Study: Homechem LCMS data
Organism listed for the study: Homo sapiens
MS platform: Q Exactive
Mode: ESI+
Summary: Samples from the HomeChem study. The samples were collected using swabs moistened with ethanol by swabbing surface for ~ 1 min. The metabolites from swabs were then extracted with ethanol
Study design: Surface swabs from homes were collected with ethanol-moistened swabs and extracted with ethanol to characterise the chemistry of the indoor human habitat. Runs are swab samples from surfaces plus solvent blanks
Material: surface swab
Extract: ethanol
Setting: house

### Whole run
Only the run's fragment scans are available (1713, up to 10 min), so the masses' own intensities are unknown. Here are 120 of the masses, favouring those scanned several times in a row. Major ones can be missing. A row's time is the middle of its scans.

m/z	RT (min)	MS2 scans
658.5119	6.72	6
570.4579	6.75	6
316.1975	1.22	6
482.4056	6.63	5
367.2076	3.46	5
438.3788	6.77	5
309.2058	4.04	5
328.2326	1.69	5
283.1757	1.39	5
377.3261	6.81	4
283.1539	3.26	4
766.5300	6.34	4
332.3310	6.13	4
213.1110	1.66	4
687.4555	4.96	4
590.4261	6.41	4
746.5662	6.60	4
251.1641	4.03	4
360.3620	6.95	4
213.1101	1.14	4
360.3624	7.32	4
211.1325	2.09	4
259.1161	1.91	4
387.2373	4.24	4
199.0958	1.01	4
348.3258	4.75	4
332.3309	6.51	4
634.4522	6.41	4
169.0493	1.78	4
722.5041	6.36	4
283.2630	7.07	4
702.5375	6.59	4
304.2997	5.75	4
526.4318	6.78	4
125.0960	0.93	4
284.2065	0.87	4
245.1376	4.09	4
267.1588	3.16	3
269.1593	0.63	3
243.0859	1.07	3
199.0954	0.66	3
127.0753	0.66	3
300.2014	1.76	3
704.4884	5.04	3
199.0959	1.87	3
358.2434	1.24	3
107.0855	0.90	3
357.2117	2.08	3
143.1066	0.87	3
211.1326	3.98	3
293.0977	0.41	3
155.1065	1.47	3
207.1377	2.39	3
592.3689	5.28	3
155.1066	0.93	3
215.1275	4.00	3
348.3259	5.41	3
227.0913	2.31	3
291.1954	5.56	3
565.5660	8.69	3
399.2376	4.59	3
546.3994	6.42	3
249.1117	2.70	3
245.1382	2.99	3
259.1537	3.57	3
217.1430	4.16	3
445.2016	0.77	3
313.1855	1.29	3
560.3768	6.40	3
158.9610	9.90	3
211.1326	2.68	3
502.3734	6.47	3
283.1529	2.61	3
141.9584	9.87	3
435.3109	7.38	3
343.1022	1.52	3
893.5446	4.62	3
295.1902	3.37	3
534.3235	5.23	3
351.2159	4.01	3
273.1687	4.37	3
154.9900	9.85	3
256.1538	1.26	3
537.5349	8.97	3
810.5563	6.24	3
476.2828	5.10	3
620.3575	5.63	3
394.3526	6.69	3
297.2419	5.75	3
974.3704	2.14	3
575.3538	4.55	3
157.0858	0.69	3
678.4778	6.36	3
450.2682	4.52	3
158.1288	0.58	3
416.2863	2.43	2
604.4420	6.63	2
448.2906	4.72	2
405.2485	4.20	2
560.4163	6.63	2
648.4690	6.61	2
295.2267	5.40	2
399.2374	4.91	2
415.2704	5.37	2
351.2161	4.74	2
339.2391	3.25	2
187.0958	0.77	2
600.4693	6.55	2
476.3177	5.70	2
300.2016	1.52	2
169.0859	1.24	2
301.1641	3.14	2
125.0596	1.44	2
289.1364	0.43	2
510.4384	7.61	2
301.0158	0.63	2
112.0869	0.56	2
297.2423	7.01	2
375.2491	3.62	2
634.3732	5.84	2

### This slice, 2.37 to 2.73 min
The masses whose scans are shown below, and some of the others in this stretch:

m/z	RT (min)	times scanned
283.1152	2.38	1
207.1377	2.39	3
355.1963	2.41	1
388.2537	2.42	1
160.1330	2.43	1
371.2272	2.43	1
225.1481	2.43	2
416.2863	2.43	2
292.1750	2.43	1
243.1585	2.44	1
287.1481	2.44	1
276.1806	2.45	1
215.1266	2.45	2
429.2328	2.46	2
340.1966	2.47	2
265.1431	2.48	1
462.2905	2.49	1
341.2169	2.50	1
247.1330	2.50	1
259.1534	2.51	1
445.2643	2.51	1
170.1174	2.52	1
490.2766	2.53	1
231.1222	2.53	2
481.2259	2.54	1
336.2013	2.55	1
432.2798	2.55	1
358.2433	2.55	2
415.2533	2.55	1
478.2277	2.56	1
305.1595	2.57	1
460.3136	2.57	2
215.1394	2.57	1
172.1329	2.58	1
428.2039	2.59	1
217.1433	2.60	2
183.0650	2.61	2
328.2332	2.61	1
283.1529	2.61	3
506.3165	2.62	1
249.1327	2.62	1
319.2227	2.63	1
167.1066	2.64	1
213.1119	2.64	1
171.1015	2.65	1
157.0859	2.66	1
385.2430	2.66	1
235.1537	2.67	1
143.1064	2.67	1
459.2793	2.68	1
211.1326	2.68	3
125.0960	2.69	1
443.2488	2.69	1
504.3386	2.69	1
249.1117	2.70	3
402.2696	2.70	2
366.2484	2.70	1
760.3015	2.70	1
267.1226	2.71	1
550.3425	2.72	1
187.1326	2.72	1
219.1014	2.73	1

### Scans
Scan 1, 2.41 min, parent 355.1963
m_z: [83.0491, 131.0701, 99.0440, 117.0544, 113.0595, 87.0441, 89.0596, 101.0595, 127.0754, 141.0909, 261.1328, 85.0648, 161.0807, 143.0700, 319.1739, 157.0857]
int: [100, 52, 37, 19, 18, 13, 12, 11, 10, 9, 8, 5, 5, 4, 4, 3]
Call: Ion formula probably C15H31O9+. Another ion of the same compound would help confirm this.
Peak formulas, by exact mass:
- 83.0491 C5H7O+
- 85.0648 C5H9O+
- 87.0441 C4H7O2+
- 89.0596 C4H9O2+
- 99.0440 C5H7O2+
- 101.0595 C5H9O2+
- 113.0595 C6H9O2+
- 117.0544 C5H9O3+
- 127.0754 C7H11O2+
- 131.0701 C6H11O3+
- 141.0909 C8H13O2+
- 143.0700 C7H11O3+
- 161.0807 C7H13O4+
- 261.1328 C12H21O6+
- 319.1739 C15H27O7+ (2 H2O lost)

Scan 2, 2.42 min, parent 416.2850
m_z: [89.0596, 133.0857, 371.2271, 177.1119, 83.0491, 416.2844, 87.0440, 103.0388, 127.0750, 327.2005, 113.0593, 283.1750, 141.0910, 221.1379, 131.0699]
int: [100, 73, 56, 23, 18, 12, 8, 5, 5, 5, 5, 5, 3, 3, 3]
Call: C18H42NO9+; most likely C18H38O9 as [M+NH4]+. No structure assigned. Likely class: Organooxygen compounds.
Peak formulas, by exact mass:
- 83.0491 C5H7O+
- 87.0440 C4H7O2+
- 89.0596 C4H9O2+
- 103.0388 C4H7O3+
- 113.0593 C6H9O2+
- 127.0750 C7H11O2+
- 133.0857 C6H13O3+
- 177.1119 C8H17O4+
- 283.1750 C12H27O7+
- 327.2005 C14H31O8+ (C4H11NO lost)
- 371.2271 C16H35O9+ (C2H7N lost)
- 416.2844 C18H42NO9+ (precursor)
Chance of each structure for C18H38O9 [M+NH4]+:
- 0.41 3,6,9,12,15,18,21,24-octaoxahexacosan-1-ol, CCOCCOCCOCCOCCOCCOCCOCCOCCO
- 0.59 other

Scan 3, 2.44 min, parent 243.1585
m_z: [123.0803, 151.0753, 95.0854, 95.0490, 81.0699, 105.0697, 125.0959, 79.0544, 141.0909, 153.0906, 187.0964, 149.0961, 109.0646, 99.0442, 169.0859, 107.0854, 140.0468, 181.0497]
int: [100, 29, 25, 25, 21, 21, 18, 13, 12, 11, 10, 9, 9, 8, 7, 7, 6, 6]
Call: C13H23O4+; most likely C13H22O4 as [M+H]+. No structure assigned.
Peak formulas, by exact mass:
- 79.0544 C6H7+
- 81.0699 C6H9+
- 95.0490 C6H7O+
- 95.0854 C7H11+
- 99.0442 C5H7O2+
- 105.0697 C8H9+
- 107.0854 C8H11+
- 109.0646 C7H9O+
- 123.0803 C8H11O+
- 141.0909 C8H13O2+
- 149.0961 C10H13O+
- 153.0906 C9H13O2+ (C4H10O2 lost)
- 169.0859 C9H13O3+ (C4H10O lost)
- 187.0964 C9H15O4+ (C4H8 lost)

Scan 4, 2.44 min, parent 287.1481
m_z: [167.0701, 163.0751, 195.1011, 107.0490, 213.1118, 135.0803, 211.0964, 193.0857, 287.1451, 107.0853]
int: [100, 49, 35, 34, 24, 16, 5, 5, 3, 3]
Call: [M+H]+ of C14H22O6; best candidate, uncertain: COc1cc(CCCO)cc(OC)c1OC(CO)CO. Likely class: Benzene and substituted derivatives.
Peak formulas, by exact mass:
- 107.0490 C7H7O+
- 167.0701 C9H11O3+
- 193.0857 C11H13O3+
- 195.1011 C11H15O3+ (C3H8O3 lost)
- 211.0964 C11H15O4+ (C3H8O2 lost)
- 213.1118 C11H17O4+ (C3H6O2 lost)
Chance of each structure for C14H22O6 [M+H]+:
- 0.67 COc1cc(CCCO)cc(OC)c1OC(CO)CO
- 0.33 other

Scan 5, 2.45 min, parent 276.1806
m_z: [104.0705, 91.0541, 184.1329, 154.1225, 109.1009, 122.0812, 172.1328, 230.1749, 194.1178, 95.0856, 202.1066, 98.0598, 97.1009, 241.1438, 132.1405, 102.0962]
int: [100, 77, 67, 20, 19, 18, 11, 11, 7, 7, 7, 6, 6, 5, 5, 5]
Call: Ion formula probably C13H26NO5+.
Peak formulas, by exact mass:
- 91.0541 C7H7+
- 95.0856 C7H11+
- 97.1009 C7H13+
- 98.0598 C5H8NO+
- 104.0705 C4H10NO2+
- 109.1009 C8H13+
- 122.0812 C4H12NO3+
- 154.1225 C9H16NO+
- 172.1328 C9H18NO2+
- 184.1329 C10H18NO2+ (C3H8O3 lost)
- 194.1178 C11H16NO2+
- 202.1066 C9H16NO4+ (C4H10O lost)
- 230.1749 C12H24NO3+ (CH2O2 lost)
- 241.1438 C13H21O4+ (H2O + NH3 lost)

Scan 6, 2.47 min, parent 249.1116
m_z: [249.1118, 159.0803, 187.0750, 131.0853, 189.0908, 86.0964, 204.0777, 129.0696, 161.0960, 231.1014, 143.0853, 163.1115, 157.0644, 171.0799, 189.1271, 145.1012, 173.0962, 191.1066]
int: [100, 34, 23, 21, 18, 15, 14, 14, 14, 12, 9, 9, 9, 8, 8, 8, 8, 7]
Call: Neutral losses: H2O to 231.1014, C2H4O2 to 189.0908, C3H2O3 to 163.1115. Low-mass fragments fit 163.1115 C11H15O+, 145.1012 C11H13+, 143.0853 C11H11+, 131.0853 C10H11+, 129.0696 C10H9+, 86.0964 C5H12N+. Possible markers: 86.0964 (leucine or isoleucine immonium). No formula scored well. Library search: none.

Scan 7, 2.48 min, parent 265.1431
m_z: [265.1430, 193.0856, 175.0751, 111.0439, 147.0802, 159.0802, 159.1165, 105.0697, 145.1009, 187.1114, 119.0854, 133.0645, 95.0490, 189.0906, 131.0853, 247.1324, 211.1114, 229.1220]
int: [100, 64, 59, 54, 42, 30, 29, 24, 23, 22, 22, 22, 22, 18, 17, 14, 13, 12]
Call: The ion is C15H21O4+.
Peak formulas, by exact mass:
- 95.0490 C6H7O+
- 105.0697 C8H9+
- 111.0439 C6H7O2+
- 119.0854 C9H11+
- 131.0853 C10H11+
- 133.0645 C9H9O+
- 145.1009 C11H13+
- 147.0802 C10H11O+
- 159.0802 C11H11O+
- 159.1165 C12H15+
- 175.0751 C11H11O2+ (C4H10O2 lost)
- 187.1114 C13H15O+ (C2H6O3 lost)
- 189.0906 C12H13O2+ (C3H8O2 lost)
- 193.0856 C11H13O3+ (C4H8O lost)
- 211.1114 C15H15O+ (3 H2O lost)
- 229.1220 C15H17O2+ (2 H2O lost)
- 247.1324 C15H19O3+ (H2O lost)
- 265.1430 C15H21O4+ (precursor)

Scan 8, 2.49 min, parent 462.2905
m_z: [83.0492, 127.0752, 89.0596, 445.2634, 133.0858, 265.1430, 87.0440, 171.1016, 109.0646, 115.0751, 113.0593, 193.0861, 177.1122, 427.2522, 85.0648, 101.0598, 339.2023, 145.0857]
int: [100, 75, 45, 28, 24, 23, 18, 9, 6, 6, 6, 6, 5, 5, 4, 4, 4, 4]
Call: C19H44NO11+; most likely C19H40O11 as [M+NH4]+. No structure assigned.
Peak formulas, by exact mass:
- 83.0492 C5H7O+
- 85.0648 C5H9O+
- 87.0440 C4H7O2+
- 89.0596 C4H9O2+
- 101.0598 C5H9O2+
- 109.0646 C7H9O+
- 113.0593 C6H9O2+
- 115.0751 C6H11O2+
- 127.0752 C7H11O2+
- 133.0858 C6H13O3+
- 171.1016 C9H15O3+
- 177.1122 C8H17O4+
- 193.0861 C11H13O3+
- 427.2522 C19H39O10+ (H2O + NH3 lost)
- 445.2634 C19H41O11+ (NH3 lost)

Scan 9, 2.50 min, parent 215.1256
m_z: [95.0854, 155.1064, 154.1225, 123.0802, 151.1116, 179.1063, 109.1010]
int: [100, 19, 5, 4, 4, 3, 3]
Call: Low-mass fragments fit 155.1064 C9H15O2+. No formula scored well. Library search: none.

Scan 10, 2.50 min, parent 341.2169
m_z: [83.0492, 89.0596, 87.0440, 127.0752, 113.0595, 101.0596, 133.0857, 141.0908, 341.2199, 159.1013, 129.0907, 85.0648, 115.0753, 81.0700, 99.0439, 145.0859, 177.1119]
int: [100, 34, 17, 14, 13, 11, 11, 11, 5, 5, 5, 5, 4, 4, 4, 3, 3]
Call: [M+H]+ of C15H32O8; best candidate, uncertain: COCCOCCOCCOCCOCCOCCOCCO. Likely class: Organooxygen compounds. A better scan would help confirm this.
Peak formulas, by exact mass:
- 83.0492 C5H7O+
- 85.0648 C5H9O+
- 87.0440 C4H7O2+
- 89.0596 C4H9O2+
- 101.0596 C5H9O2+
- 113.0595 C6H9O2+
- 115.0753 C6H11O2+
- 127.0752 C7H11O2+
- 129.0907 C7H13O2+
- 133.0857 C6H13O3+
- 141.0908 C8H13O2+
- 159.1013 C8H15O3+
- 341.2199 C15H33O8+ (precursor)
Chance of each structure for C15H32O8 [M+H]+:
- 0.62 COCCOCCOCCOCCOCCOCCOCCO
- 0.38 other

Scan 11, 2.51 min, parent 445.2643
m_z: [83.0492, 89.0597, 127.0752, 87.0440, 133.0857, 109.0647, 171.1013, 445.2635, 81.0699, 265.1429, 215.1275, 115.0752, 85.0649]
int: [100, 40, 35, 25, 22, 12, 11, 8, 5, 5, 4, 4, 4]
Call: Comes out with scan 8, and the two masses fit one molecule, C19H40O11, as [M+NH4]+ there and [M+H]+ here. The ion is then C19H41O11+.
Peak formulas, by exact mass:
- 81.0699 C6H9+
- 83.0492 C5H7O+
- 87.0440 C4H7O2+
- 89.0597 C4H9O2+
- 109.0647 C7H9O+
- 127.0752 C7H11O2+
- 133.0857 C6H13O3+
- 171.1013 C9H15O3+
- 215.1275 C11H19O4+
- 445.2635 C19H41O11+ (precursor)

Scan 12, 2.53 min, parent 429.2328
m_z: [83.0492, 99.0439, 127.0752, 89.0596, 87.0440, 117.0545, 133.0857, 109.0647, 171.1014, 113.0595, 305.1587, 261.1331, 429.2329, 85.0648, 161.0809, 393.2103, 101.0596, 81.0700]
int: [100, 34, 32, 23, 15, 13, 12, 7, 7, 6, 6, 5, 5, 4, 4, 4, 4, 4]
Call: C18H37O11+; most likely C18H36O11 as [M+H]+. No structure assigned.
Peak formulas, by exact mass:
- 83.0492 C5H7O+
- 85.0648 C5H9O+
- 87.0440 C4H7O2+
- 89.0596 C4H9O2+
- 99.0439 C5H7O2+
- 109.0647 C7H9O+
- 113.0595 C6H9O2+
- 117.0545 C5H9O3+
- 127.0752 C7H11O2+
- 133.0857 C6H13O3+
- 161.0809 C7H13O4+
- 171.1014 C9H15O3+
- 393.2103 C18H33O9+ (2 H2O lost)
- 429.2329 C18H37O11+ (precursor)

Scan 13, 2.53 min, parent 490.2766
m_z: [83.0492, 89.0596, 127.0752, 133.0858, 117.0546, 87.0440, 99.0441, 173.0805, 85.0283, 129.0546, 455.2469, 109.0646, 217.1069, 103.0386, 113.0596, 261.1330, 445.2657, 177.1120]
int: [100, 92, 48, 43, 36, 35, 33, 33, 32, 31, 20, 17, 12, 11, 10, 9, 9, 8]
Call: Low-mass fragments fit 133.0858 C6H13O3+, 129.0546 C6H9O3+, 127.0752 C7H11O2+, 117.0546 C5H9O3+, 113.0596 C6H9O2+, 109.0646 C7H9O+, 103.0386 C4H7O3+, 99.0441 C5H7O2+, 89.0596 C4H9O2+, 87.0440 C4H7O2+, 85.0283 C4H5O2+, 83.0492 C5H7O+. Possible markers: 133.0858 (polyethylene glycol unit), 89.0596 (polyethylene glycol unit). Tentative formulas, best first: C25H41NNaO7+ 0.15. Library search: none.

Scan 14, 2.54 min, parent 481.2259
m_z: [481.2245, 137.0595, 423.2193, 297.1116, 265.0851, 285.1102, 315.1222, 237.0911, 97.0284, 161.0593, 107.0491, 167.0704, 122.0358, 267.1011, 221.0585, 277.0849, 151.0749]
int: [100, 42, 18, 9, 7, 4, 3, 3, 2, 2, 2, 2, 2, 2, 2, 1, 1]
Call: Tentative formulas, best first: C26H33N4O3S+ 0.09. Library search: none.

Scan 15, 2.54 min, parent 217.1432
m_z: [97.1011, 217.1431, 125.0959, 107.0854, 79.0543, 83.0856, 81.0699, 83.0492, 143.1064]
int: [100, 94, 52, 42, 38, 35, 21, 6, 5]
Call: A weak lead: MG 8:0;O, C11H22O5, [M+H-H2O]+.
Peak formulas, by exact mass:
- 79.0543 C6H7+
- 81.0699 C6H9+
- 83.0492 C5H7O+
- 83.0856 C6H11+
- 97.1011 C7H13+
- 107.0854 C8H11+
- 143.1064 C8H15O2+ (C3H6O2 lost)
- 217.1431 C11H21O4+ (precursor)

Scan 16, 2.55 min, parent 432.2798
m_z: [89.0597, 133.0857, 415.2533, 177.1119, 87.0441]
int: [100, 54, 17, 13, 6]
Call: [M+NH4]+ of C18H38O10, probably Nonaethylene glycol, OCCOCCOCCOCCOCCOCCOCCOCCOCCO. Likely class: Organooxygen compounds.
Peak formulas, by exact mass:
- 87.0441 C4H7O2+
- 89.0597 C4H9O2+ (*CCOCCO)
- 133.0857 C6H13O3+ (*CCOCCOCCO)
- 177.1119 C8H17O4+ (*CCOCCOCCOCCO)
- 415.2533 C18H39O10+ (NH3 lost)
Chance of each structure for C18H38O10 [M+NH4]+:
- 0.88 Nonaethylene glycol, OCCOCCOCCOCCOCCOCCOCCOCCOCCO
- 0.12 other

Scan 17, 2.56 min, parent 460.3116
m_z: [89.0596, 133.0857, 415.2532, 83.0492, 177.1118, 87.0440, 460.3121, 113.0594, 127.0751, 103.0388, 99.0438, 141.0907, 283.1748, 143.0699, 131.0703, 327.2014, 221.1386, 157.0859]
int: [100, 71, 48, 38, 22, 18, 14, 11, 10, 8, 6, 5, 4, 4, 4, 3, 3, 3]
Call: C20H46NO10+; most likely C20H42O10 as [M+NH4]+. No structure assigned. Likely class: Organooxygen compounds. A better scan would help confirm this.
Peak formulas, by exact mass:
- 83.0492 C5H7O+
- 87.0440 C4H7O2+
- 89.0596 C4H9O2+
- 99.0438 C5H7O2+
- 103.0388 C4H7O3+
- 113.0594 C6H9O2+
- 127.0751 C7H11O2+
- 133.0857 C6H13O3+
- 141.0907 C8H13O2+
- 177.1118 C8H17O4+
- 415.2532 C18H39O10+ (C2H7N lost)
- 460.3121 C20H46NO10+ (precursor)
Chance of each structure for C20H42O10 [M+NH4]+:
- 0.44 PEG-10EO, CCOCCOCCOCCOCCOCCOCCOCCOCCOCCO
- 0.56 other

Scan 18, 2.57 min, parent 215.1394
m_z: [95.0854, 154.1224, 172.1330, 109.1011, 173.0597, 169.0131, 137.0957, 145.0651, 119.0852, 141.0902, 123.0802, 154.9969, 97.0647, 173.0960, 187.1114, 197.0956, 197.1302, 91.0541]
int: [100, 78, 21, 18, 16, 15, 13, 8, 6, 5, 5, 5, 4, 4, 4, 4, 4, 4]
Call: [M+H]+ of C10H18N2O3; a weak lead is Dethiobiotin, CC1NC(=O)NC1CCCCCC(=O)O or something close to it. A better scan would help confirm this.
Peak formulas, by exact mass:
- 95.0854 C7H11+
- 97.0647 C6H9O+
- 109.1011 C8H13+
- 119.0852 C9H11+
- 123.0802 C8H11O+ (C2H8N2O2 lost)
- 137.0957 C9H13O+ (CH6N2O2 lost)
- 141.0902 C8H13O2+ (C2H6N2O lost)
- 154.1224 C9H16NO+ (CH3NO2 lost)
- 172.1330 C9H18NO2+ (HNCO lost)
Chance of each structure for C10H18N2O3 [M+H]+:
- 0.40 Dethiobiotin, CC1NC(=O)NC1CCCCCC(=O)O
- 0.09 2-[1-[(carbamoylamino)methyl]cyclohexyl]acetic acid, NC(=O)NCC1(CC(=O)O)CCCCC1
- 0.51 other

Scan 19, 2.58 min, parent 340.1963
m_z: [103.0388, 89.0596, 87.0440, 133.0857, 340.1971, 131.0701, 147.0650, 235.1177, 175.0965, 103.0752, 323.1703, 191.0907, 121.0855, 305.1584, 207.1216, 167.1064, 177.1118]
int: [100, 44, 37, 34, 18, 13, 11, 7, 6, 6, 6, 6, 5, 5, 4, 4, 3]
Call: [M+NH4]+ of C14H26O8; best candidate, uncertain: 1,4,7,10,13,16,19-heptaoxacyclohenicosan-2-one, O=C1COCCOCCOCCOCCOCCOCCO1.
Peak formulas, by exact mass:
- 87.0440 C4H7O2+
- 89.0596 C4H9O2+
- 103.0388 C4H7O3+
- 103.0752 C5H11O2+
- 121.0855 C5H13O3+
- 131.0701 C6H11O3+
- 133.0857 C6H13O3+
- 147.0650 C6H11O4+
- 167.1064 C10H15O2+
- 175.0965 C8H15O4+
- 191.0907 C8H15O5+
- 207.1216 C9H19O5+
- 235.1177 C10H19O6+
- 305.1584 C14H25O7+ (H2O + NH3 lost)
- 323.1703 C14H27O8+ (NH3 lost)
- 340.1971 C14H30NO8+ (precursor)
Chance of each structure for C14H26O8 [M+NH4]+:
- 0.64 1,4,7,10,13,16,19-heptaoxacyclohenicosan-2-one, O=C1COCCOCCOCCOCCOCCOCCO1
- 0.36 other

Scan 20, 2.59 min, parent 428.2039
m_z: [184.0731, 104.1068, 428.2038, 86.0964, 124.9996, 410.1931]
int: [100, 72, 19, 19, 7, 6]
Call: Likely the lipid LPC 9:1;O2 (C17H34NO9P, [M+H]+).
Peak formulas, by exact mass:
- 86.0964 C5H12N+
- 104.1068 C5H14NO+
- 124.9996 C2H6O4P+
- 184.0731 C5H15NO4P+
- 410.1931 C17H33NO8P+ (H2O lost)
- 428.2038 C17H35NO9P+ (precursor)

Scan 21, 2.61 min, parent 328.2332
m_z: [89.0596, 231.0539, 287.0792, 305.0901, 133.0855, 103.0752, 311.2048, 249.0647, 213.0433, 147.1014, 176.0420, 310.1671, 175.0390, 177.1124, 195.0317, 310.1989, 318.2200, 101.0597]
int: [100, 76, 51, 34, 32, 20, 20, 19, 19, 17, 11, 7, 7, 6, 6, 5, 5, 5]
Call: Ion formula probably C14H34NO7+. A better scan would help confirm this.

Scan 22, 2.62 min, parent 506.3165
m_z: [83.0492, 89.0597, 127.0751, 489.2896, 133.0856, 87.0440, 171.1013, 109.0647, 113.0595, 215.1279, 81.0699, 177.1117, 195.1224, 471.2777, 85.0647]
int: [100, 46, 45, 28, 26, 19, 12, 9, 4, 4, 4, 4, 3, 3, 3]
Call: C21H48NO12+; most likely C21H44O12 as [M+NH4]+. No structure assigned.
Peak formulas, by exact mass:
- 81.0699 C6H9+
- 83.0492 C5H7O+
- 87.0440 C4H7O2+
- 89.0597 C4H9O2+
- 109.0647 C7H9O+
- 113.0595 C6H9O2+
- 127.0751 C7H11O2+
- 133.0856 C6H13O3+
- 171.1013 C9H15O3+
- 215.1279 C11H19O4+
- 489.2896 C21H45O12+ (NH3 lost)
Chance of each structure for C21H44O12 [M+NH4]+:
- 0.11 OCCOCCOCC(COCCOCCO)(COCCOCCO)COCCOCCO
- 0.05 OCCOCCOCCOCCOCC(O)CC(O)COCCOCCOCCOCCO (in silico)
- 0.84 other

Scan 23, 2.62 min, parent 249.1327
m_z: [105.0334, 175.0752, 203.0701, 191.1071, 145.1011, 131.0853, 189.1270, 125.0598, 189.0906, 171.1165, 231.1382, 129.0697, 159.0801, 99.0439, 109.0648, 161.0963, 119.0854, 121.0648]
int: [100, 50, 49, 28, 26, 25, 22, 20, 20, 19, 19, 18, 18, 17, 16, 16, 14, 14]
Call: Ion formula probably C11H21O6+. A better scan would help confirm this.

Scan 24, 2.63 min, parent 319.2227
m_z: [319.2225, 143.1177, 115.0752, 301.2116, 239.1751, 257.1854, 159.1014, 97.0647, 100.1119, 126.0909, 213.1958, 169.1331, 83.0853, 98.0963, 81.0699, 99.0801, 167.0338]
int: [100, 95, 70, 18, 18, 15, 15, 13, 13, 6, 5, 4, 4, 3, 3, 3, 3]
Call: C15H31N2O5+; most likely C15H30N2O5 as [M+H]+. No structure assigned.
Peak formulas, by exact mass:
- 83.0853 C6H11+
- 97.0647 C6H9O+
- 100.1119 C6H14N+
- 115.0752 C6H11O2+
- 126.0909 C7H12NO+
- 143.1177 C7H15N2O+
- 159.1014 C8H15O3+
- 169.1331 C9H17N2O+
- 213.1958 C12H25N2O+
- 239.1751 C13H23N2O2+
- 257.1854 C13H25N2O3+ (C2H6O2 lost)
- 301.2116 C15H29N2O4+ (H2O lost)
- 319.2225 C15H31N2O5+ (precursor)

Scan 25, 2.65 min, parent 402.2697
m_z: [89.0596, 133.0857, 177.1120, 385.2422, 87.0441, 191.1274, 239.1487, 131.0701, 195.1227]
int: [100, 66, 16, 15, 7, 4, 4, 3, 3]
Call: C17H40NO9+; most likely C17H36O9 as [M+NH4]+. No structure assigned. Likely class: Organooxygen compounds.
Peak formulas, by exact mass:
- 87.0441 C4H7O2+
- 89.0596 C4H9O2+
- 133.0857 C6H13O3+
- 177.1120 C8H17O4+
- 385.2422 C17H37O9+ (NH3 lost)
Chance of each structure for C17H36O9 [M+NH4]+:
- 0.23 COCCOCCOCCOCCOCCOCCOCCOCCO
- 0.06 OCCOCCOCCOCCCOCCOCCOCCOCCO (in silico)
- 0.03 OCCOCCOCCCOCCOCCOCCOCCOCCO (in silico)
- 0.68 other

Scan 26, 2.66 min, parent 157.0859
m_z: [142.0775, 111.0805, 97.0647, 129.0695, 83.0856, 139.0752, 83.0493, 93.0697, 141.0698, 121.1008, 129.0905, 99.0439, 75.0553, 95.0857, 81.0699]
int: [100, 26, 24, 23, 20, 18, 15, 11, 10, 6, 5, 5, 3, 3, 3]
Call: C8H13O3+; most likely C8H12O3 as [M+H]+. No structure assigned.

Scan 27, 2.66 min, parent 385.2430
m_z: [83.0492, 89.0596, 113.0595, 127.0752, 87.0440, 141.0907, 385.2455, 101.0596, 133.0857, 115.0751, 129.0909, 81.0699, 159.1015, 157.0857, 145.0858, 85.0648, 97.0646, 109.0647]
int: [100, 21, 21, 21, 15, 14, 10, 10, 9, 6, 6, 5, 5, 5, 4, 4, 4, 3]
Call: Comes out with scan 25, and together they fit one molecule, C17H36O9, as [M+NH4]+ there and [M+H]+ here. That would make the ion C17H37O9+.
Peak formulas, by exact mass:
- 81.0699 C6H9+
- 83.0492 C5H7O+
- 87.0440 C4H7O2+
- 89.0596 C4H9O2+
- 101.0596 C5H9O2+
- 113.0595 C6H9O2+
- 115.0751 C6H11O2+
- 127.0752 C7H11O2+
- 129.0909 C7H13O2+
- 133.0857 C6H13O3+
- 141.0907 C8H13O2+
- 157.0857 C8H13O3+
- 159.1015 C8H15O3+
- 385.2455 C17H37O9+ (precursor)

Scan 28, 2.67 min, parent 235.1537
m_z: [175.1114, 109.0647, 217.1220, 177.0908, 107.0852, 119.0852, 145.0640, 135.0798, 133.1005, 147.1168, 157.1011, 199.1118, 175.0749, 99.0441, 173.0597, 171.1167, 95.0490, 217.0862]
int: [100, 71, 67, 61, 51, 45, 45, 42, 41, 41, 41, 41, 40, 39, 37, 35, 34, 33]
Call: The ion is C11H23O5+. A better scan would help confirm this.
Peak formulas, by exact mass:
- 95.0490 C6H7O+
- 99.0441 C5H7O2+
- 107.0852 C8H11+
- 109.0647 C7H9O+
- 119.0852 C9H11+
- 133.1005 C10H13+

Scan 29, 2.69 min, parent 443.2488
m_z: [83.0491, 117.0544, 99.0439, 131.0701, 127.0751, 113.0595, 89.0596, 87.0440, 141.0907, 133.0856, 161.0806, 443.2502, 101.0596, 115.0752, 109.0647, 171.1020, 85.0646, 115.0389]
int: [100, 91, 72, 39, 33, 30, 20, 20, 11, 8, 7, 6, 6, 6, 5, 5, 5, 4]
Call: Ion formula probably C19H39O11+.
Peak formulas, by exact mass:
- 83.0491 C5H7O+
- 85.0646 C5H9O+
- 87.0440 C4H7O2+
- 89.0596 C4H9O2+
- 99.0439 C5H7O2+
- 101.0596 C5H9O2+
- 109.0647 C7H9O+
- 113.0595 C6H9O2+
- 115.0389 C5H7O3+
- 115.0752 C6H11O2+
- 117.0544 C5H9O3+
- 127.0751 C7H11O2+
- 131.0701 C6H11O3+
- 133.0856 C6H13O3+
- 141.0907 C8H13O2+
- 161.0806 C7H13O4+
- 171.1020 C9H15O3+
- 443.2502 C19H39O11+ (precursor)
Chance of each structure for C19H38O11 [M+H]+:
- 0.11 O=C(O)CCOCCOCCOCCOCCOCCOCCOCCOCCO
- 0.89 other

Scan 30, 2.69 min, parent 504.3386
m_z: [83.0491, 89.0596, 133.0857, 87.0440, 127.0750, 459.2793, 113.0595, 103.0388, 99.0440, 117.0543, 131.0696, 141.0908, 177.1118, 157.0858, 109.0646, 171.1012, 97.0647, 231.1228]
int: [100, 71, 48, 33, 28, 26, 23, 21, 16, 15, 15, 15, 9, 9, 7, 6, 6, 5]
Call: C22H50NO11+; most likely C22H46O11 as [M+NH4]+. No structure assigned.
Peak formulas, by exact mass:
- 83.0491 C5H7O+
- 87.0440 C4H7O2+
- 89.0596 C4H9O2+
- 97.0647 C6H9O+
- 99.0440 C5H7O2+
- 103.0388 C4H7O3+
- 109.0646 C7H9O+
- 113.0595 C6H9O2+
- 117.0543 C5H9O3+
- 127.0750 C7H11O2+
- 131.0696 C6H11O3+
- 133.0857 C6H13O3+
- 141.0908 C8H13O2+
- 157.0858 C8H13O3+
- 171.1012 C9H15O3+
- 177.1118 C8H17O4+
- 231.1228 C11H19O5+
- 459.2793 C20H43O11+ (C2H7N lost)

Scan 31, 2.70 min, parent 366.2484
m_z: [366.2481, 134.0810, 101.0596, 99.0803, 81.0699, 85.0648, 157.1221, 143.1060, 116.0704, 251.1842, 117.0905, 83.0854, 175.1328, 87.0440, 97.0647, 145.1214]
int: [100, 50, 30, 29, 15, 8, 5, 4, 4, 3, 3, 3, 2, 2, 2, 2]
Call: Ion formula probably C17H36NO7+. The call may need more than this one scan.
Peak formulas, by exact mass:
- 81.0699 C6H9+
- 83.0854 C6H11+
- 85.0648 C5H9O+
- 87.0440 C4H7O2+
- 97.0647 C6H9O+
- 99.0803 C6H11O+
- 101.0596 C5H9O2+
- 117.0905 C6H13O2+
- 143.1060 C8H15O2+
- 157.1221 C9H17O2+
- 175.1328 C9H19O3+
- 251.1842 C12H27O5+
- 366.2481 C17H36NO7+ (precursor)

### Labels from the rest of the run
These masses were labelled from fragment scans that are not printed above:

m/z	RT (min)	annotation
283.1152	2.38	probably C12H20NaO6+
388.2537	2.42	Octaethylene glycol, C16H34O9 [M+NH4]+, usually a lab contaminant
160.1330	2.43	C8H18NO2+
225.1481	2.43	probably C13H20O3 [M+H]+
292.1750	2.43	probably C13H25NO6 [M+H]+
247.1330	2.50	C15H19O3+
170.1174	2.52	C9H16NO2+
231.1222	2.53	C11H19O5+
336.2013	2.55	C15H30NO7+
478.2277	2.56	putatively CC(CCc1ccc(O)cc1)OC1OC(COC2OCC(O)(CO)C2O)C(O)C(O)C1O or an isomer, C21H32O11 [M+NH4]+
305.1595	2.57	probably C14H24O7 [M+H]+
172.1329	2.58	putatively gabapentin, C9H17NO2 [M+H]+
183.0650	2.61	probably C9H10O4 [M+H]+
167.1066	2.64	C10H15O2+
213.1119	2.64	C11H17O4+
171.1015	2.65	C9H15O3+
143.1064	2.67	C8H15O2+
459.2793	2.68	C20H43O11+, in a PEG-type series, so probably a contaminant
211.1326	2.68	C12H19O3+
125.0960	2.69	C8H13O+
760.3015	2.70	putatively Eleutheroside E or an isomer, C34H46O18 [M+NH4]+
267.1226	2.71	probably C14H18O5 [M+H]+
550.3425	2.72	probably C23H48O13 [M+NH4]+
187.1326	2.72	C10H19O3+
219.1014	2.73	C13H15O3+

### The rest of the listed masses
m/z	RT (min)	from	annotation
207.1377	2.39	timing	probably [M+H-2H2O]+ of the molecule that gives 243.1585 (C13H22O4)
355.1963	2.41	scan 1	tentatively C15H31O9+
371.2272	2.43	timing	probably [M+H]+ of the molecule that gives 388.2537 (Octaethylene glycol), usually a lab contaminant
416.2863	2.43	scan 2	probably C18H38O9 [M+NH4]+, in a PEG-type series, so probably a contaminant
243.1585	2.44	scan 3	probably C13H22O4 [M+H]+
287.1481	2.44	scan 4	tentatively COc1cc(CCCO)cc(OC)c1OC(CO)CO, C14H22O6 [M+H]+
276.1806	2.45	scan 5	tentatively C13H26NO5+
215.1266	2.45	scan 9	not assigned
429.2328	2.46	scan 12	probably C18H36O11 [M+H]+
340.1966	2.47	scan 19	tentatively 1,4,7,10,13,16,19-heptaoxacyclohenicosan-2-one, C14H26O8 [M+NH4]+, usually a lab contaminant
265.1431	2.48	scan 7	C15H21O4+
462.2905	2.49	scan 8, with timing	probably [M+NH4]+ of the molecule that gives 445.2643 (C19H40O11)
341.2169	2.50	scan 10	tentatively COCCOCCOCCOCCOCCOCCOCCO, C15H32O8 [M+H]+, usually a lab contaminant
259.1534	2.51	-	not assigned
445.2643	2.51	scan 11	probably C19H40O11 [M+H]+
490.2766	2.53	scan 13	not assigned
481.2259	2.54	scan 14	not assigned
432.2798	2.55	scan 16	likely Nonaethylene glycol, C18H38O10 [M+NH4]+, usually a lab contaminant
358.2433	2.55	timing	probably [M+NH4]+ of the molecule that gives 341.2169 (tentatively COCCOCCOCCOCCOCCOCCOCCO), usually a lab contaminant
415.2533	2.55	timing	probably [M+H]+ of the molecule that gives 432.2798 (likely Nonaethylene glycol), usually a lab contaminant
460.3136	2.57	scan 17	probably C20H42O10 [M+NH4]+, in a PEG-type series, so probably a contaminant
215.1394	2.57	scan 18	tentatively Dethiobiotin or an isomer, C10H18N2O3 [M+H]+
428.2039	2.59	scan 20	likely LPC 9:1;O2, C17H34NO9P [M+H]+
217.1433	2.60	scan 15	tentatively MG 8:0;O, C11H22O5 [M+H-H2O]+
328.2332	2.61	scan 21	tentatively C14H34NO7+, in a PEG-type series, so probably a contaminant
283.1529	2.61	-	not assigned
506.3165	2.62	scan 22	probably C21H44O12 [M+NH4]+
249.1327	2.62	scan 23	tentatively C11H21O6+
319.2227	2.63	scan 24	probably C15H30N2O5 [M+H]+
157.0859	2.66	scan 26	probably C8H12O3 [M+H]+
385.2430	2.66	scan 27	probably C17H36O9 [M+H]+, in a PEG-type series, so probably a contaminant
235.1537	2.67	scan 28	probably C11H23O5+
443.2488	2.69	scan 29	tentatively C19H39O11+
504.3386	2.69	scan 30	probably C22H46O11 [M+NH4]+, in a PEG-type series, so probably a contaminant
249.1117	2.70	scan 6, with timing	probably [M+H-H2O]+ of the molecule that gives 267.1226 (C14H18O5)
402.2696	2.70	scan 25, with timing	probably [M+NH4]+ of the molecule that gives 385.2430 (C17H36O9), in a PEG-type series, so probably a contaminant
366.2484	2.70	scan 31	tentatively C17H36NO7+

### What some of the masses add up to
- At 2.42 min, 2 masses probably come from one molecule, Octaethylene glycol (C16H34O9), usually a lab contaminant: 388.2537 [M+NH4]+ and 371.2272 [M+H]+.
- At 2.44 min, 2 masses probably come from one molecule, C13H22O4: 243.1585 [M+H]+ and 207.1377 [M+H-2H2O]+.
- At 2.50 min, 2 masses probably come from one molecule, tentatively COCCOCCOCCOCCOCCOCCOCCO (C15H32O8), usually a lab contaminant: 341.2169 [M+H]+ and 358.2433 [M+NH4]+.
- At 2.51 min, 2 masses probably come from one molecule, C19H40O11: 445.2643 [M+H]+ and 462.2905 [M+NH4]+.
- At 2.55 min, 2 masses probably come from one molecule, likely Nonaethylene glycol (C18H38O10), usually a lab contaminant: 432.2798 [M+NH4]+ and 415.2533 [M+H]+.
- At 2.66 min, 2 masses probably come from one molecule, C17H36O9, in a PEG-type series, so probably a contaminant: 385.2430 [M+H]+ and 402.2696 [M+NH4]+.
- At 2.71 min, 2 masses probably come from one molecule, C14H18O5: 267.1226 [M+H]+ and 249.1117 [M+H-H2O]+.